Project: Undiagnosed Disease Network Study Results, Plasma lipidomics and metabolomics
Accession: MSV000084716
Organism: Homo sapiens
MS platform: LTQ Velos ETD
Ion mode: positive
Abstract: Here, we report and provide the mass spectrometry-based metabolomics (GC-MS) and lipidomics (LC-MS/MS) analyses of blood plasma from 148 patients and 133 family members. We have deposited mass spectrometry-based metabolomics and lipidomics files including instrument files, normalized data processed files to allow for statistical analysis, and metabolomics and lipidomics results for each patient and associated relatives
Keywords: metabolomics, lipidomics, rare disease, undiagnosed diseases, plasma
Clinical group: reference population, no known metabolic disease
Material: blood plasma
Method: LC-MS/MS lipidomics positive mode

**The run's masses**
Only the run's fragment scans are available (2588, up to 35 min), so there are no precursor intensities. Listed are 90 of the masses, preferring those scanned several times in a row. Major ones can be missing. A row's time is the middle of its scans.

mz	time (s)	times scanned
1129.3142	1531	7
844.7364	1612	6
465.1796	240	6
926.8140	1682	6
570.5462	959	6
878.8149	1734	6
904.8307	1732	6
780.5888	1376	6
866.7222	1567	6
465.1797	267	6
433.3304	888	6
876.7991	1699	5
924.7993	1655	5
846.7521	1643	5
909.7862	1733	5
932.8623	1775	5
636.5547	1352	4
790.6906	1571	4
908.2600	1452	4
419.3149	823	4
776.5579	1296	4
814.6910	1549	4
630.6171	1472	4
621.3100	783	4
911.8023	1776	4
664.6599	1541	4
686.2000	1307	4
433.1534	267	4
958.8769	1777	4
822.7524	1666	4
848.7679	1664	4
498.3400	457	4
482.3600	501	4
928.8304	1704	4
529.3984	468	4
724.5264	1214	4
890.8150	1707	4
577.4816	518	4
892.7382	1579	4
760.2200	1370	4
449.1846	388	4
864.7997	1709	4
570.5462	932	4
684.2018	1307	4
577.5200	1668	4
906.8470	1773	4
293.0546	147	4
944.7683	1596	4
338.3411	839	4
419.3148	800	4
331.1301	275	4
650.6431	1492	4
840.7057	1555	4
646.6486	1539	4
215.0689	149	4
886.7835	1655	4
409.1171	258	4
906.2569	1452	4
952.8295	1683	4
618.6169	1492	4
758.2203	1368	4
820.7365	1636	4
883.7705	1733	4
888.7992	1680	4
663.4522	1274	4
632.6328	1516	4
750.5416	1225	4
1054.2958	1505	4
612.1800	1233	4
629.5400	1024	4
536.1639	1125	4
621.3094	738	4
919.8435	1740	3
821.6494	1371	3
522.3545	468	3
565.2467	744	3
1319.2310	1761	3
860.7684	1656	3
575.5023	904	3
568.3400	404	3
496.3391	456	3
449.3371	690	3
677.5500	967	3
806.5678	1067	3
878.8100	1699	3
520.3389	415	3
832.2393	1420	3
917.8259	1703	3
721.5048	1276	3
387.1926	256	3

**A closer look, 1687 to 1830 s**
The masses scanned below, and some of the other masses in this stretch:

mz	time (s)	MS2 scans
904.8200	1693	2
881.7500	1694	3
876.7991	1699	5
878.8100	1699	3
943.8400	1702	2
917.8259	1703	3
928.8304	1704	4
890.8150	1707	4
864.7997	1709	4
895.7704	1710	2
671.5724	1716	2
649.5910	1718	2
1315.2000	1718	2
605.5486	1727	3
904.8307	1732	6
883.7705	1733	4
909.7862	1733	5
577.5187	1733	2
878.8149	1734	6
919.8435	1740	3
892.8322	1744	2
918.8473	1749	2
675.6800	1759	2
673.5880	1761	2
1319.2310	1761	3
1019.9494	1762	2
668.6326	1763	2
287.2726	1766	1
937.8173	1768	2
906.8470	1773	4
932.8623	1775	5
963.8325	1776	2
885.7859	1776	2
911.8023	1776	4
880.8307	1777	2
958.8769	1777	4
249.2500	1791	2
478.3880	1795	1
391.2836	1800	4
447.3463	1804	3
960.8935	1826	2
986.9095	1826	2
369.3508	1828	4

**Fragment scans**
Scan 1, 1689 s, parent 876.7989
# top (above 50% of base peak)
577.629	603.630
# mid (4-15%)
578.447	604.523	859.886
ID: Tentative composition C55H106NO6+.
Peaks: 577.629: C40H81O+

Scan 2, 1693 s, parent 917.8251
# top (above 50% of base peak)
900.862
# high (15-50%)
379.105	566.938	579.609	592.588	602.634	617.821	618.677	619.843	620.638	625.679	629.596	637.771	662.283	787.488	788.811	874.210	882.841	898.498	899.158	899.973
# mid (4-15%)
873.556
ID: Tentative composition C57H109N2O6+. This ion alone may not settle the call.

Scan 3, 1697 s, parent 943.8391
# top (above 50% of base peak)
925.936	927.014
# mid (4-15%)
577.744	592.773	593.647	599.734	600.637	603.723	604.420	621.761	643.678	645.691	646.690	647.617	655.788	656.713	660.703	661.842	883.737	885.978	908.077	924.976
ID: Tentative composition C59H111N2O6+. This ion alone may not settle the call. Some main peaks are unassigned, so the spectrum may be mixed.

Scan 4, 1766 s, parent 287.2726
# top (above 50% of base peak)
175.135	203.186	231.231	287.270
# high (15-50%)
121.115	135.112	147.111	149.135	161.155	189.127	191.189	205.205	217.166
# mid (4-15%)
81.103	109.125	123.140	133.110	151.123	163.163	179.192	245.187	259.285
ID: No confident formula. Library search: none.

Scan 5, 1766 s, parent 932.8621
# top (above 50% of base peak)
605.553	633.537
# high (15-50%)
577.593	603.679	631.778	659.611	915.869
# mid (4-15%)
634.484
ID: Ion formula C59H114NO6+; adduct and structure open.

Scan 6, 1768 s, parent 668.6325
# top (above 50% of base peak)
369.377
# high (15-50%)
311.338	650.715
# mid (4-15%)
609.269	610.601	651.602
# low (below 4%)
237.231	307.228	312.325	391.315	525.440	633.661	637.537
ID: Ion formula C45H82NO2+; adduct and structure open. A better scan would help confirm this. Some main peaks are unassigned, so the spectrum may be mixed.

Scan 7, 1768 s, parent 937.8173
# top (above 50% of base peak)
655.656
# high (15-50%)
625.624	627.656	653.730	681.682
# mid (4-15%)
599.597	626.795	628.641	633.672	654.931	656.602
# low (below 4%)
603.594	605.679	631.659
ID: Ion formula C59H110NaO6+; adduct and structure open. A better scan would help confirm this.

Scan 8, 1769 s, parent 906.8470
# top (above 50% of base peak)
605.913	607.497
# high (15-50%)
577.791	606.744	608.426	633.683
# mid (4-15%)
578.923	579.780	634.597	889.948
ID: Tentative composition C57H112NO6+. Some main peaks are unassigned, so the spectrum may be mixed.

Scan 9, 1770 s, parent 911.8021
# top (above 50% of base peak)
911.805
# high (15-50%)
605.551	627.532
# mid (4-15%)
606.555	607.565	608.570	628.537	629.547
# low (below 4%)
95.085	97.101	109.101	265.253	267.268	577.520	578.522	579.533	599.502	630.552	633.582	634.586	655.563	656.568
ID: Ion C57H108NaO6+, likely [M+Na]+ of C57H108O6; structure open.
Peaks: 911.805: precursor | 655.563: C41H76NaO4+ | 633.582: C41H77O4+ | 629.547: C39H74NaO4+ | 627.532: C39H72NaO4+ | 607.565: C39H75O4+ | 605.551: C39H73O4+ | 599.502: C37H68NaO4+ | 577.520: C37H69O4+ | 267.268: C18H35O+ | 265.253: C18H33O+ | 109.101: C8H13+ | 97.101: C7H13+ | 95.085: C7H11+

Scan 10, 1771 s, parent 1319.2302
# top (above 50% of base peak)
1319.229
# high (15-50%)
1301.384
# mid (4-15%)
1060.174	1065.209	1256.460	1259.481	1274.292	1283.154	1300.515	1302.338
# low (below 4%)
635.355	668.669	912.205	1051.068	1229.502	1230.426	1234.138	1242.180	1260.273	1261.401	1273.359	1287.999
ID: Tentative composition C90H160NO4+. This ion alone may not settle the call.

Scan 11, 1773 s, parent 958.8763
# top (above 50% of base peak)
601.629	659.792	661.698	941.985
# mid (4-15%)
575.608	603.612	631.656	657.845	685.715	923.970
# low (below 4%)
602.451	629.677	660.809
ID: Tentative composition C61H116NO6+. A better scan would help confirm this.

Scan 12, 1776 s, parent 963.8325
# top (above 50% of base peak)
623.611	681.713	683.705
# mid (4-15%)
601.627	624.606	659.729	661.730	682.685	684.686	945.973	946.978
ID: Tentative composition C61H112NaO6+.
Peaks: 681.713: C45H93O3+

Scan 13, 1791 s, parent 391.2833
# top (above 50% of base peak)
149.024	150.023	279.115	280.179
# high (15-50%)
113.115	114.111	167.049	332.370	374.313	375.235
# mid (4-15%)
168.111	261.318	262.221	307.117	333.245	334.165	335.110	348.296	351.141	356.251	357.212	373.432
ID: Tentative composition C24H39O4+. Some main peaks are unassigned, so the spectrum may be mixed.

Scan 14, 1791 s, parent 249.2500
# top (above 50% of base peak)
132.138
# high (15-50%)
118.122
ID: No confident formula. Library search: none.

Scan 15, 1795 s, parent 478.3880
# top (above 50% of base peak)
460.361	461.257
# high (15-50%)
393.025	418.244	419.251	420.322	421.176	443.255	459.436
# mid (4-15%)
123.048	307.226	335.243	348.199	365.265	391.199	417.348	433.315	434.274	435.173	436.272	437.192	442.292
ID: Tentative composition C29H52NO4+.

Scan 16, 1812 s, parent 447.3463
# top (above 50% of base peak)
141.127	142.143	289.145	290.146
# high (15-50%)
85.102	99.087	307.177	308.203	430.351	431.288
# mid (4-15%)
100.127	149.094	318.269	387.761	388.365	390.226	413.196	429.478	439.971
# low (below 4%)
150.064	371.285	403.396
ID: Tentative composition C28H47O4+. Some main peaks are unassigned, so the spectrum may be mixed.

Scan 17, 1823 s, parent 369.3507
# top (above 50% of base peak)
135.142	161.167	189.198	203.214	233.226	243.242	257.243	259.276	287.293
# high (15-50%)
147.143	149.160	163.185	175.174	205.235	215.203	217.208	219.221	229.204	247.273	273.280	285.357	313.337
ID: Tentative composition C27H45+. A better scan would help confirm this. Some main peaks are unassigned, so the spectrum may be mixed.

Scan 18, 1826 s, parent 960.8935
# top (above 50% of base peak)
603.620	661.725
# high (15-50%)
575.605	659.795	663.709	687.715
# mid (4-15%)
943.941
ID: Tentative composition C61H118NO6+.

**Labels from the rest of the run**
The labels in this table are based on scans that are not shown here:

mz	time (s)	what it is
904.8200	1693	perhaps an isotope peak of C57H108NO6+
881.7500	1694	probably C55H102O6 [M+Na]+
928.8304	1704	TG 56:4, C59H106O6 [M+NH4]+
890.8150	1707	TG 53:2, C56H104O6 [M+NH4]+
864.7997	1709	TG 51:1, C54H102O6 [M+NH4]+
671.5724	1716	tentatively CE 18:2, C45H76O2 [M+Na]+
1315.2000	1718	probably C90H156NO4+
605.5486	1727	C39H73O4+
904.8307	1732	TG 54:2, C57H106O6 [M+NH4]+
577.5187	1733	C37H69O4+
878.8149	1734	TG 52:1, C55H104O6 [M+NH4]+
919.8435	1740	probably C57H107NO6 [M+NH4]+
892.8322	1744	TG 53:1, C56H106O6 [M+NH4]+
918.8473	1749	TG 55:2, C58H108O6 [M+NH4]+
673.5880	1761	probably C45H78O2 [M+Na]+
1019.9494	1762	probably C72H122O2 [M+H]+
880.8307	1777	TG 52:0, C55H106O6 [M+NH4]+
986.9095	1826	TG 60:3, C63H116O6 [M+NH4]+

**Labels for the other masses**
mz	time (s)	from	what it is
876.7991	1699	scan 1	tentatively C55H106NO6+
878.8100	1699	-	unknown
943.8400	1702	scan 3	tentatively C59H111N2O6+ (the spectrum may be mixed)
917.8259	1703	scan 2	tentatively C57H109N2O6+
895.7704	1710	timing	probably [M+Na]+ of the molecule that gives 890.8150 (TG 53:2)
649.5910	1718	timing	probably [M+H]+ of the molecule that gives 671.5724 (tentatively CE 18:2)
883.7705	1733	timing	probably [M+Na]+ of the molecule that gives 878.8149 (TG 52:1)
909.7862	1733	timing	probably [M+Na]+ of the molecule that gives 904.8307 (TG 54:2)
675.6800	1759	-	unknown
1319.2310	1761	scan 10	tentatively C90H160NO4+
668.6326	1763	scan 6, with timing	probably [M+NH4]+ of the molecule that gives 673.5880 (C45H78O2)
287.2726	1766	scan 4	unknown
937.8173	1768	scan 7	probably C59H110NaO6+
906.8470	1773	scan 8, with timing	probably [M+NH4]+ of the molecule that gives 911.8023 (C57H108O6)
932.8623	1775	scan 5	probably C59H114NO6+
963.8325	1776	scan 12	tentatively C61H112NaO6+
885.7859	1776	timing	probably [M+Na]+ of the molecule that gives 880.8307 (TG 52:0)
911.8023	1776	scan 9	probably C57H108O6 [M+Na]+
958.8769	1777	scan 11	tentatively C61H116NO6+
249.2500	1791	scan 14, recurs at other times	unknown (perhaps background, or a peak's tail)
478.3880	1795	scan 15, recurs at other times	tentatively C29H52NO4+ (perhaps background, or a peak's tail)
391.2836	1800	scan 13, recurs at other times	tentatively C24H39O4+ (the spectrum may be mixed) (perhaps background, or a peak's tail)
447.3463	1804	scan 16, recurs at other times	tentatively C28H47O4+ (the spectrum may be mixed) (perhaps background, or a peak's tail)
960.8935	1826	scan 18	tentatively C61H118NO6+
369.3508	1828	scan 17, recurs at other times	tentatively C27H45+ (the spectrum may be mixed) (perhaps background, or a peak's tail)

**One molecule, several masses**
- At 1707 s, 2 masses probably come from one molecule, TG 53:2 (C56H104O6): 890.8150 [M+NH4]+ and 895.7704 [M+Na]+.
- At 1716 s, 2 masses probably come from one molecule, tentatively CE 18:2 (C45H76O2): 671.5724 [M+Na]+ and 649.5910 [M+H]+.
- At 1732 s, 2 masses probably come from one molecule, TG 54:2 (C57H106O6): 904.8307 [M+NH4]+ and 909.7862 [M+Na]+.
- At 1734 s, 2 masses probably come from one molecule, TG 52:1 (C55H104O6): 878.8149 [M+NH4]+ and 883.7705 [M+Na]+.
- At 1761 s, 2 masses probably come from one molecule, C45H78O2: 673.5880 [M+Na]+ and 668.6326 [M+NH4]+.
- At 1776 s, 2 masses probably come from one molecule, C57H108O6: 911.8023 [M+Na]+ and 906.8470 [M+NH4]+.
- At 1777 s, 2 masses probably come from one molecule, TG 52:0 (C55H106O6): 880.8307 [M+NH4]+ and 885.7859 [M+Na]+.